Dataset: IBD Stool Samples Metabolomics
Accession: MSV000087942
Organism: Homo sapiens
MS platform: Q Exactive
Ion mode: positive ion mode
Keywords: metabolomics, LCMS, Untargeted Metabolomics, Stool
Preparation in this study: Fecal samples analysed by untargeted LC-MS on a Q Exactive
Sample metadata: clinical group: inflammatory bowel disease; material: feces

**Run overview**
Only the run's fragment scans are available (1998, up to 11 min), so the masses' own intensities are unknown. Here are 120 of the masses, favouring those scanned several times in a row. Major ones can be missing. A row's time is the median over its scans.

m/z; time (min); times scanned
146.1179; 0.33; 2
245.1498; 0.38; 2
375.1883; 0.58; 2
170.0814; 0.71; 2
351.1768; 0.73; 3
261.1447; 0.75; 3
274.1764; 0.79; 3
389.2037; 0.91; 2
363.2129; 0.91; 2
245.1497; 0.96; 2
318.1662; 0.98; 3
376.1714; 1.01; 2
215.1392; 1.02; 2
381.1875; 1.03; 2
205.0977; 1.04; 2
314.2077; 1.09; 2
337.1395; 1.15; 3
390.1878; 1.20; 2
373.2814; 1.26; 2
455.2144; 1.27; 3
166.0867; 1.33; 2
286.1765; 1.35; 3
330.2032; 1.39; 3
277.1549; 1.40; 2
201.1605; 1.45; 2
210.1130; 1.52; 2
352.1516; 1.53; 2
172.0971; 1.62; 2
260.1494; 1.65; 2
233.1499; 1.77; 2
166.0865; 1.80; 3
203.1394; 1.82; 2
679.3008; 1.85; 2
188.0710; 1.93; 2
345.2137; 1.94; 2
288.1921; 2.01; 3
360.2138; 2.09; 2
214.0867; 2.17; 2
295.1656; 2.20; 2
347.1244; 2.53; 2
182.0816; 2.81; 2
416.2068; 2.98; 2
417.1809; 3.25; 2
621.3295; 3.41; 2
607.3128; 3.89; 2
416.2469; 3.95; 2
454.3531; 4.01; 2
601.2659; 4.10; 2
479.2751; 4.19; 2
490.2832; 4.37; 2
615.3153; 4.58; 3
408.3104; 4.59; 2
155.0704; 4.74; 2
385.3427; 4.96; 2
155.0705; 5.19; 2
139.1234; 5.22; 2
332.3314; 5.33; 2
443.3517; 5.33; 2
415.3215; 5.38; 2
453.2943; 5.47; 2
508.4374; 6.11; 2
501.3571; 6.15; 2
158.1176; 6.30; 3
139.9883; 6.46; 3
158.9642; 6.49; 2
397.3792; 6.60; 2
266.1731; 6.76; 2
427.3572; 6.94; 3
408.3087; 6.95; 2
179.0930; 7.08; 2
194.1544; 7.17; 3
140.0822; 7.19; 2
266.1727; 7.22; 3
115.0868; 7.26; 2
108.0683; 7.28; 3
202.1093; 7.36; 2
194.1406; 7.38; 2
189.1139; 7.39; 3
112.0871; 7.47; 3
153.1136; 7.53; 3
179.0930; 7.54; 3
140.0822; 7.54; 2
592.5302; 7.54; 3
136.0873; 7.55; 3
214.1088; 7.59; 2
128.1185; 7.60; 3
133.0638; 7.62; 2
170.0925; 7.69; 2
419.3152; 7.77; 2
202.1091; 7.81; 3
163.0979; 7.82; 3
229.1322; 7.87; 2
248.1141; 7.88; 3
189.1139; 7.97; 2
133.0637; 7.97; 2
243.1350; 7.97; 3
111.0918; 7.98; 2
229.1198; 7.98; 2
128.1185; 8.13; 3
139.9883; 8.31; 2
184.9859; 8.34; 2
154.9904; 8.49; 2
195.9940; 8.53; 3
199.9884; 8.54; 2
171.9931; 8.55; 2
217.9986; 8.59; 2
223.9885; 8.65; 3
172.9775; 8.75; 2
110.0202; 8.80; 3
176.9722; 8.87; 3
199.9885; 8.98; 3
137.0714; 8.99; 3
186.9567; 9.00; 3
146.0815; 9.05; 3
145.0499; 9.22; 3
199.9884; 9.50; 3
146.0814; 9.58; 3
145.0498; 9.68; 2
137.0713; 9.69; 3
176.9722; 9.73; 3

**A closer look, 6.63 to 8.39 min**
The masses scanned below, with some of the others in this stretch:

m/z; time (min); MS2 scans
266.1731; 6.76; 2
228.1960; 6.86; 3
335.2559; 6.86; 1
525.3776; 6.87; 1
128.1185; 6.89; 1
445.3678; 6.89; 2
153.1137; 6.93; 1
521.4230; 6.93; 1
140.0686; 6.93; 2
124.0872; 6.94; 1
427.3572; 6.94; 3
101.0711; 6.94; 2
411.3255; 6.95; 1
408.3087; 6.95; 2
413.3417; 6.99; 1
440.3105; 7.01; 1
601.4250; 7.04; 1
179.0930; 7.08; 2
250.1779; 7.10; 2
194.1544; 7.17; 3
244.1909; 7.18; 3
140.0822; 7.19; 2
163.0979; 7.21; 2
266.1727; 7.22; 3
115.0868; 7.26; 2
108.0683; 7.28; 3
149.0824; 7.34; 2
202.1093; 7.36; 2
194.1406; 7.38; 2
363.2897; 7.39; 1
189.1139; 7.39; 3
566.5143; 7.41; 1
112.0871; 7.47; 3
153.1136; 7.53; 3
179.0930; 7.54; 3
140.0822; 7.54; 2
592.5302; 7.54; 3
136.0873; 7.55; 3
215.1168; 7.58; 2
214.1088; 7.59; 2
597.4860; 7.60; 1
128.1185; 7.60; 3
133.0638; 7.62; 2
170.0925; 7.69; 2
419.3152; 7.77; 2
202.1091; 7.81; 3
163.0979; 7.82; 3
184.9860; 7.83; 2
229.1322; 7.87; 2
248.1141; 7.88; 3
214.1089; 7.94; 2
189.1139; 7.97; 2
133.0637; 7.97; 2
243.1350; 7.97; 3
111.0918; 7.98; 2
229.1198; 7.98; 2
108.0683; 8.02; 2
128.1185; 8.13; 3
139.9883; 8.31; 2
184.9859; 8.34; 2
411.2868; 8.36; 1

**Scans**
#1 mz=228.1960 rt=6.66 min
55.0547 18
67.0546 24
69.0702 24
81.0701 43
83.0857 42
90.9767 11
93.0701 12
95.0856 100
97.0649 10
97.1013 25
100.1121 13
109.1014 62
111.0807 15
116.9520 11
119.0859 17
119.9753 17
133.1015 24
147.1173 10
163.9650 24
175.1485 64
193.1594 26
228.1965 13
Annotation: The ion is C13H26NO2+.
Assigned peaks: 55.0547 C4H7+; 67.0546 C5H7+; 69.0702 C5H9+; 81.0701 C6H9+; 83.0857 C6H11+; 93.0701 C7H9+; 95.0856 C7H11+; 97.0649 C6H9O+; 97.1013 C7H13+; 100.1121 C6H14N+; 109.1014 C8H13+; 111.0807 C7H11O+; 119.0859 C9H11+; 133.1015 C10H13+; 147.1173 C11H15+; 175.1485 C13H19+ (loss of 2 H2O + NH3); 193.1594 C13H21O+ (loss of H2O + NH3); 228.1965 C13H26NO2+ (precursor)

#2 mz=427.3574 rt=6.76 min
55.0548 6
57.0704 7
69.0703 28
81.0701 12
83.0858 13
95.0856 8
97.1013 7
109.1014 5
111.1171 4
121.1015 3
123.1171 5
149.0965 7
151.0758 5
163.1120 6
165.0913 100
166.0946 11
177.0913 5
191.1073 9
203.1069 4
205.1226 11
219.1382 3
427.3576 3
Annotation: The ion is C29H47O2+.
Assigned peaks: 55.0548 C4H7+; 57.0704 C4H9+; 69.0703 C5H9+; 81.0701 C6H9+; 83.0858 C6H11+; 95.0856 C7H11+; 97.1013 C7H13+; 109.1014 C8H13+; 123.1171 C9H15+; 149.0965 C10H13O+; 151.0758 C9H11O2+; 163.1120 C11H15O+; 165.0913 C10H13O2+; 177.0913 C11H13O2+; 191.1073 C12H15O2+; 203.1069 C13H15O2+; 205.1226 C13H17O2+; 427.3576 C29H47O2+ (precursor)

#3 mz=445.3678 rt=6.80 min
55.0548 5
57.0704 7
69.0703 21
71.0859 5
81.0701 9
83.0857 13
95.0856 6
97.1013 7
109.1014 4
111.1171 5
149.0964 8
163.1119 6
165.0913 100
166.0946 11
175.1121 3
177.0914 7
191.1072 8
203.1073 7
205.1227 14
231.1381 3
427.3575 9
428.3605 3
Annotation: The ion is C29H49O3+.
Assigned peaks: 55.0548 C4H7+; 57.0704 C4H9+; 69.0703 C5H9+; 71.0859 C5H11+; 81.0701 C6H9+; 83.0857 C6H11+; 95.0856 C7H11+; 97.1013 C7H13+; 111.1171 C8H15+; 149.0964 C10H13O+; 163.1119 C11H15O+; 165.0913 C10H13O2+; 177.0914 C11H13O2+; 191.1072 C12H15O2+; 203.1073 C13H15O2+; 205.1227 C13H17O2+; 427.3575 C29H47O2+ (loss of H2O)

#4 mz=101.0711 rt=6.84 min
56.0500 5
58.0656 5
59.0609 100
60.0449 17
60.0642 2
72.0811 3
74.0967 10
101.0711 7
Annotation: Likely formula C4H8N2O ([M+H]+, ion C4H9N2O+).
Ranked candidates for C4H8N2O [M+H]+: 20% CC(=O)N(C)C=N (in silico); 80% not listed
Assigned peaks: 56.0500 C3H6N+ (loss of CH3NO); 58.0656 C3H8N+ (loss of HNCO); 59.0609 C2H7N2+ (loss of C2H2O); 60.0449 C2H6NO+ (loss of C2H3N); 101.0711 C4H9N2O+ (precursor)

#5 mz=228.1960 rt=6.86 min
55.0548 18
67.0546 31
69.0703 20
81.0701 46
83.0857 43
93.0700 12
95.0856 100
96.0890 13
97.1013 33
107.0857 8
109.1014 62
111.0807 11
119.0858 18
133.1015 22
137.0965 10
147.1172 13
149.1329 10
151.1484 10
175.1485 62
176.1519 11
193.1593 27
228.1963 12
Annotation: The ion is C13H26NO2+.
Assigned peaks: 55.0548 C4H7+; 67.0546 C5H7+; 69.0703 C5H9+; 81.0701 C6H9+; 83.0857 C6H11+; 93.0700 C7H9+; 95.0856 C7H11+; 97.1013 C7H13+; 107.0857 C8H11+; 109.1014 C8H13+; 111.0807 C7H11O+; 119.0858 C9H11+; 133.1015 C10H13+; 147.1172 C11H15+; 149.1329 C11H17+; 151.1484 C11H19+ (loss of C2H7NO2); 175.1485 C13H19+ (loss of 2 H2O + NH3); 193.1593 C13H21O+ (loss of H2O + NH3); 228.1963 C13H26NO2+ (precursor)

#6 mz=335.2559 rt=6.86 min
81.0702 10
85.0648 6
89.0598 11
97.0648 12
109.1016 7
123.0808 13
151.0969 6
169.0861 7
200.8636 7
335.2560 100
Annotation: Likely formula C19H36O3 ([M+Na]+, ion C19H36NaO3+). Class: Fatty Acyls. Another ion of the same compound would help confirm this.
Assigned peaks: 81.0702 C6H9+; 85.0648 C5H9O+; 97.0648 C6H9O+; 109.1016 C8H13+; 123.0808 C8H11O+; 335.2560 C19H36NaO3+ (precursor)

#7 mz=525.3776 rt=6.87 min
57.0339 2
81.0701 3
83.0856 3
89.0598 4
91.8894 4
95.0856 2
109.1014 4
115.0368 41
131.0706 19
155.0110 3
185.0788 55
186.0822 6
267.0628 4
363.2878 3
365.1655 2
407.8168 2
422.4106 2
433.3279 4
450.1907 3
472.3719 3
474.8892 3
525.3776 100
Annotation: Small ions: 131.0706 C6H11O3+, 109.1014 C8H13+, 89.0598 C4H9O2+, 81.0701 C6H9+. No formula scored well. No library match.

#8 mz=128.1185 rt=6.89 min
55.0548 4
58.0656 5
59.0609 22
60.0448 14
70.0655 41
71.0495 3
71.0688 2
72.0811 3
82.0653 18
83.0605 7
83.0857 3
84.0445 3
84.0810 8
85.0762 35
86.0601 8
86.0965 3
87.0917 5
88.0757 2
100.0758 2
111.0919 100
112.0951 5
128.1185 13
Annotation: The ion is C6H14N3+.
Ranked candidates for C6H13N3 [M+H]+: 10% 2-(2-methyl-4,5-dihydroimidazol-1-yl)ethanamine, CC1=NCCN1CCN; 90% not listed
Assigned peaks: 58.0656 C3H8N+ (loss of C3H6N2); 59.0609 C2H7N2+ (loss of C4H7N); 70.0655 C4H8N+ (loss of C2H6N2); 82.0653 C5H8N+ (loss of CH6N2); 83.0605 C4H7N2+ (loss of C2H7N); 84.0810 C5H10N+ (loss of CH4N2); 85.0762 C4H9N2+ (loss of C2H5N); 87.0917 C4H11N2+ (loss of C2H3N); 111.0919 C6H11N2+ (loss of NH3); 128.1185 C6H14N3+ (precursor)

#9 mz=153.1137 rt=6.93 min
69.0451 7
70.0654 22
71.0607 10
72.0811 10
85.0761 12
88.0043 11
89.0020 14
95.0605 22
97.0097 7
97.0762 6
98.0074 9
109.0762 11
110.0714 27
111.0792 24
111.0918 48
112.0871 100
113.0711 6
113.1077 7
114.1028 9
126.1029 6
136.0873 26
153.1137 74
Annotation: The ion is C7H13N4+.
Assigned peaks: 69.0451 C3H5N2+ (loss of C4H8N2); 70.0654 C4H8N+ (loss of C3H5N3); 71.0607 C3H7N2+ (loss of C4H6N2); 72.0811 C4H10N+ (loss of C3H3N3); 85.0761 C4H9N2+ (loss of C3H4N2); 95.0605 C5H7N2+ (loss of C2H6N2); 97.0762 C5H9N2+ (loss of C2H4N2); 109.0762 C6H9N2+ (loss of CH4N2); 110.0714 C5H8N3+ (loss of C2H5N); 111.0918 C6H11N2+ (loss of CH2N2); 112.0871 C5H10N3+ (loss of C2H3N); 113.1077 C6H13N2+ (loss of CN2); 114.1028 C5H12N3+ (loss of C2HN); 126.1029 C6H12N3+ (loss of HCN); 136.0873 C7H10N3+ (loss of NH3); 153.1137 C7H13N4+ (precursor)

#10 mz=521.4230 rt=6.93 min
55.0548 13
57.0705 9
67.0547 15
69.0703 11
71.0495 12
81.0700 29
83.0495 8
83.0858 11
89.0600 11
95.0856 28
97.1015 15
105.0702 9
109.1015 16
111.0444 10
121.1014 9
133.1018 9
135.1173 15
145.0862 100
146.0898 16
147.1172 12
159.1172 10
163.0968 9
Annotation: Small ions: 163.0968 C7H15O4+, 159.1172 C12H15+, 147.1172 C11H15+, 145.0862 C7H13O3+, 135.1173 C10H15+, 133.1018 C10H13+, 121.1014 C9H13+, 111.0444 C6H7O2+, 109.1015 C8H13+, 105.0702 C8H9+, 97.1015 C7H13+, 95.0856 C7H11+, 89.0600 C4H9O2+, 83.0858 C6H11+, 83.0495 C5H7O+, 81.0700 C6H9+, 71.0495 C4H7O+, 69.0703 C5H9+, 67.0547 C5H7+, 57.0705 C4H9+, 55.0548 C4H7+. No formula scored well. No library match.

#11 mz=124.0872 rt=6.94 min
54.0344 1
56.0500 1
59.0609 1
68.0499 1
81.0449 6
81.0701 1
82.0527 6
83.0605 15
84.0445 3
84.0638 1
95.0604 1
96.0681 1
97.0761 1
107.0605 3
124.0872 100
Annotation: The ion is C6H10N3+.
Assigned peaks: 54.0344 C3H4N+ (loss of C3H6N2); 56.0500 C3H6N+ (loss of C3H4N2); 68.0499 C4H6N+ (loss of C2H4N2); 81.0449 C4H5N2+ (loss of C2H5N); 83.0605 C4H7N2+ (loss of C2H3N); 95.0604 C5H7N2+ (loss of CH3N); 97.0761 C5H9N2+ (loss of HCN); 107.0605 C6H7N2+ (loss of NH3); 124.0872 C6H10N3+ (precursor)

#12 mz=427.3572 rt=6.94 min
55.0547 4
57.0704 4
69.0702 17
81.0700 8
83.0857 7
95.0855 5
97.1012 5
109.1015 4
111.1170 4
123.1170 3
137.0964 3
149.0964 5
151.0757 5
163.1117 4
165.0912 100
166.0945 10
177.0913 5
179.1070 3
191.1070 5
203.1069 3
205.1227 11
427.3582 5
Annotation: The ion is C29H47O2+.
Assigned peaks: 69.0702 C5H9+; 81.0700 C6H9+; 83.0857 C6H11+; 95.0855 C7H11+; 97.1012 C7H13+; 109.1015 C8H13+; 111.1170 C8H15+; 149.0964 C10H13O+; 151.0757 C9H11O2+; 165.0912 C10H13O2+; 177.0913 C11H13O2+; 191.1070 C12H15O2+; 205.1227 C13H17O2+; 427.3582 C29H47O2+ (precursor)

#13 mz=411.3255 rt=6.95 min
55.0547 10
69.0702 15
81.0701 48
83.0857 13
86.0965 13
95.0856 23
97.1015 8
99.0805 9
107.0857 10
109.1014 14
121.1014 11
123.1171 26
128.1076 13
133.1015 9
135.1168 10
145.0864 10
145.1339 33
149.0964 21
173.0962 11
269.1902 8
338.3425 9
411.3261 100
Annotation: Small ions: 149.0964 C10H13O+, 145.1339 C7H17N2O+, 145.0864 C7H13O3+, 135.1168 C10H15+, 133.1015 C10H13+, 128.1076 C7H14NO+, 123.1171 C9H15+, 121.1014 C9H13+, 109.1014 C8H13+, 107.0857 C8H11+, 99.0805 C6H11O+, 97.1015 C7H13+, 95.0856 C7H11+, 86.0965 C5H12N+, 83.0857 C6H11+, 81.0701 C6H9+, 69.0702 C5H9+, 55.0547 C4H7+. Possible markers: 86.0965 (leucine or isoleucine immonium). No formula scored well. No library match.

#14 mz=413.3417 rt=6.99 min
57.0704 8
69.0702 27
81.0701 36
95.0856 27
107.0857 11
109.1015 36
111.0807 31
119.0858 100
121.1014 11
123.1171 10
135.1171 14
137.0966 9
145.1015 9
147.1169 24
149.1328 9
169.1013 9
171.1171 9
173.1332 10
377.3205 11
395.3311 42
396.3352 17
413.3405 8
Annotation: The ion is C28H45O2+.
Assigned peaks: 57.0704 C4H9+; 69.0702 C5H9+; 81.0701 C6H9+; 95.0856 C7H11+; 107.0857 C8H11+; 109.1015 C8H13+; 111.0807 C7H11O+; 119.0858 C9H11+; 121.1014 C9H13+; 123.1171 C9H15+; 135.1171 C10H15+; 137.0966 C9H13O+; 145.1015 C11H13+; 147.1169 C11H15+; 149.1328 C11H17+; 169.1013 C13H13+; 171.1171 C13H15+; 173.1332 C13H17+; 377.3205 C28H41+ (loss of 2 H2O); 395.3311 C28H43O+ (loss of H2O); 413.3405 C28H45O2+ (precursor)

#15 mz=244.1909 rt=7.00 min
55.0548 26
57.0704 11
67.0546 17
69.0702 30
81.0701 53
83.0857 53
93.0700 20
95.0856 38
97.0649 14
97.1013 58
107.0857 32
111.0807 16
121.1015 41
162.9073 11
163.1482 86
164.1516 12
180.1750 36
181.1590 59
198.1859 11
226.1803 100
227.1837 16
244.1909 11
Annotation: The ion is C13H26NO3+.
Assigned peaks: 55.0548 C4H7+; 57.0704 C4H9+; 67.0546 C5H7+; 69.0702 C5H9+; 81.0701 C6H9+; 83.0857 C6H11+; 93.0700 C7H9+; 95.0856 C7H11+; 97.0649 C6H9O+; 97.1013 C7H13+; 107.0857 C8H11+; 111.0807 C7H11O+; 121.1015 C9H13+; 163.1482 C12H19+; 180.1750 C12H22N+ (loss of CH2O2 + H2O); 181.1590 C12H21O+ (loss of CH5NO2); 198.1859 C12H24NO+ (loss of CH2O2); 226.1803 C13H24NO2+ (loss of H2O); 244.1909 C13H26NO3+ (precursor)

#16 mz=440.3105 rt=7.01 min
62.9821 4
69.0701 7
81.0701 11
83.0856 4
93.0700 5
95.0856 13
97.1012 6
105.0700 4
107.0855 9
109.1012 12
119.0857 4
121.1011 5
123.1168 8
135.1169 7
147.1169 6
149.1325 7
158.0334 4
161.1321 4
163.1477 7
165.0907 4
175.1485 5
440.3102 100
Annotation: Small ions: 149.1325 C11H17+, 147.1169 C11H15+, 135.1169 C10H15+, 123.1168 C9H15+, 121.1011 C9H13+, 119.0857 C9H11+, 109.1012 C8H13+, 107.0855 C8H11+, 105.0700 C8H9+, 97.1012 C7H13+, 95.0856 C7H11+, 93.0700 C7H9+, 83.0856 C6H11+, 81.0701 C6H9+, 69.0701 C5H9+. No formula scored well. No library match.

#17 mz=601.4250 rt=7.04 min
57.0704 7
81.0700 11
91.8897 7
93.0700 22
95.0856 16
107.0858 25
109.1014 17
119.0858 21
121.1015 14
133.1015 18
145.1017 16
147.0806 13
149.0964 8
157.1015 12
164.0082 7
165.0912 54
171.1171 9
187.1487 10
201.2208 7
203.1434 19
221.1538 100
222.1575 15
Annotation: Tentative composition C40H57O4+.
Assigned peaks: 57.0704 C4H9+; 81.0700 C6H9+; 93.0700 C7H9+; 95.0856 C7H11+; 107.0858 C8H11+; 109.1014 C8H13+; 119.0858 C9H11+; 121.1015 C9H13+; 133.1015 C10H13+; 145.1017 C11H13+; 147.0806 C10H11O+; 149.0964 C10H13O+; 157.1015 C12H13+; 165.0912 C10H13O2+; 171.1171 C13H15+; 187.1487 C14H19+; 201.2208 C13H29O+; 203.1434 C14H19O+; 221.1538 C14H21O2+

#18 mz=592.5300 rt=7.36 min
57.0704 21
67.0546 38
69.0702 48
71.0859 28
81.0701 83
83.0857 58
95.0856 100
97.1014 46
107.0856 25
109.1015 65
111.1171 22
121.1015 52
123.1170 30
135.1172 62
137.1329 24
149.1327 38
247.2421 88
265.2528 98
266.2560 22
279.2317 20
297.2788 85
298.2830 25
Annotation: Tentative composition C37H70NO4+.
Assigned peaks: 57.0704 C4H9+; 67.0546 C5H7+; 69.0702 C5H9+; 71.0859 C5H11+; 81.0701 C6H9+; 83.0857 C6H11+; 95.0856 C7H11+; 97.1014 C7H13+; 107.0856 C8H11+; 109.1015 C8H13+; 111.1171 C8H15+; 121.1015 C9H13+; 123.1170 C9H15+; 135.1172 C10H15+; 137.1329 C10H17+; 149.1327 C11H17+; 247.2421 C18H31+; 265.2528 C18H33O+; 279.2317 C18H31O2+; 297.2788 C19H37O2+

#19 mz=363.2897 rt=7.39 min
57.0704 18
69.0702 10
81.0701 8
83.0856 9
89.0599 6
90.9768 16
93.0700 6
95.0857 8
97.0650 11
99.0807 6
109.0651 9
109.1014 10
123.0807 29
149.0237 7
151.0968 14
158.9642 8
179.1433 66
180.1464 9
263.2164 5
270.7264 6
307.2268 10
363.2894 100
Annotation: The ion is C23H39O3+.
Assigned peaks: 57.0704 C4H9+; 69.0702 C5H9+; 81.0701 C6H9+; 83.0856 C6H11+; 93.0700 C7H9+; 95.0857 C7H11+; 97.0650 C6H9O+; 99.0807 C6H11O+; 109.0651 C7H9O+; 109.1014 C8H13+; 123.0807 C8H11O+; 179.1433 C12H19O+; 307.2268 C19H31O3+ (loss of C4H8); 363.2894 C23H39O3+ (precursor)

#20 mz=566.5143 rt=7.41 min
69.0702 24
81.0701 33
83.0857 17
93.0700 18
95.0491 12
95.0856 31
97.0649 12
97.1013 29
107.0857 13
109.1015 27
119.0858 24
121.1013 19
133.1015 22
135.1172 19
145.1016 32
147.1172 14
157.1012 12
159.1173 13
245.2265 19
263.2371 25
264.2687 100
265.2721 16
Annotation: Tentative composition C35H68NO4+.
Assigned peaks: 69.0702 C5H9+; 81.0701 C6H9+; 83.0857 C6H11+; 93.0700 C7H9+; 95.0491 C6H7O+; 95.0856 C7H11+; 97.0649 C6H9O+; 97.1013 C7H13+; 107.0857 C8H11+; 109.1015 C8H13+; 119.0858 C9H11+; 121.1013 C9H13+; 133.1015 C10H13+; 135.1172 C10H15+; 145.1016 C11H13+; 147.1172 C11H15+; 157.1012 C12H13+; 159.1173 C12H15+; 245.2265 C18H29+; 263.2371 C18H31O+; 264.2687 C18H34N+

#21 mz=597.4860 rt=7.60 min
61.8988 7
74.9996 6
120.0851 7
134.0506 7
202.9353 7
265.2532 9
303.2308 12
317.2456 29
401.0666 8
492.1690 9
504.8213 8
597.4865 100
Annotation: Tentative composition C37H66NaO4+. Another ion of the same compound would help confirm this.

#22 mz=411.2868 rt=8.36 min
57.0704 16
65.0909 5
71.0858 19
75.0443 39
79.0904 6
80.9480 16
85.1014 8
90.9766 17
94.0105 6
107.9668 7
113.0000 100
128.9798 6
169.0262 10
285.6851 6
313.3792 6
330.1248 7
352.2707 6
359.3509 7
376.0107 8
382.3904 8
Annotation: Small ions: 85.1014 C6H13+, 75.0443 C3H7O2+, 71.0858 C5H11+, 57.0704 C4H9+. Ranked ion formulas (unconfirmed): C20H44O6P+ 0.33. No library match.

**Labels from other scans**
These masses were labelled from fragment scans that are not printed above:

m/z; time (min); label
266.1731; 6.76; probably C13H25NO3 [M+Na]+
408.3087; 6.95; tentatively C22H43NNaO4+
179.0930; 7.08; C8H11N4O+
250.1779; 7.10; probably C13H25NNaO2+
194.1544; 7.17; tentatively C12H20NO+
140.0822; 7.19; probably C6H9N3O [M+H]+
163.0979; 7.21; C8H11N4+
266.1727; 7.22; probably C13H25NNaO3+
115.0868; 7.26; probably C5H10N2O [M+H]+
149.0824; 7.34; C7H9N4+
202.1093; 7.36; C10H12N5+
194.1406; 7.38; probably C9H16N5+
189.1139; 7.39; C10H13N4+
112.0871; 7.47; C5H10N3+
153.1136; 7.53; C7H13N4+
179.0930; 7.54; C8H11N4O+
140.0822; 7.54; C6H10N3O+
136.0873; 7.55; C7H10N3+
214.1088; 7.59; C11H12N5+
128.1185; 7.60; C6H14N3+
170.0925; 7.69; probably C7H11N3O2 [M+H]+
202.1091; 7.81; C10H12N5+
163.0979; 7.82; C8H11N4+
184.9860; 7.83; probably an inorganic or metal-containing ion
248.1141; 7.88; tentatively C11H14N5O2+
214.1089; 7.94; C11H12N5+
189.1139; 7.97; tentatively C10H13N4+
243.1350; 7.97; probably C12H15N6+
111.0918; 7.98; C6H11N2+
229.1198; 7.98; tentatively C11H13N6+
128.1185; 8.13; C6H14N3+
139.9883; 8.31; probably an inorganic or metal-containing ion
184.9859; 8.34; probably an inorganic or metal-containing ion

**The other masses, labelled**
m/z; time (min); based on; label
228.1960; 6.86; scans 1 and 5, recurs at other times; C13H26NO2+ (perhaps background, or a peak's tail)
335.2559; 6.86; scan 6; probably C19H36O3 [M+Na]+
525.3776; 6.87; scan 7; not assigned
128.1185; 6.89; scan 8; C6H14N3+
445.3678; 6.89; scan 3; C29H49O3+
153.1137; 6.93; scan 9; C7H13N4+
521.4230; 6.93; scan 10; not assigned
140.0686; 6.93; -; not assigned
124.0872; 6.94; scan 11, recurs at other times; C6H10N3+ (perhaps background, or a peak's tail)
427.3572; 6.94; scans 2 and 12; C29H47O2+
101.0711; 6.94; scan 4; probably C4H8N2O [M+H]+
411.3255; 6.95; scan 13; not assigned
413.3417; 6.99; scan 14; C28H45O2+
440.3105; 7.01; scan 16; not assigned
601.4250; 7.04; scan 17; tentatively C40H57O4+
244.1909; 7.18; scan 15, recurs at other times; C13H26NO3+ (perhaps background, or a peak's tail)
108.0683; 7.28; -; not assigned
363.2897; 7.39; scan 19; C23H39O3+
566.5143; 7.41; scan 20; tentatively C35H68NO4+
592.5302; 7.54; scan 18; tentatively C37H70NO4+
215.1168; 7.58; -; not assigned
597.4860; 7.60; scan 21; tentatively C37H66NaO4+
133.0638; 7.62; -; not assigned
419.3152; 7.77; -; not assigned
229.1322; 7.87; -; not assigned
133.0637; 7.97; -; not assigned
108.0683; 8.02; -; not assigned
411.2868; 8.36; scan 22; not assigned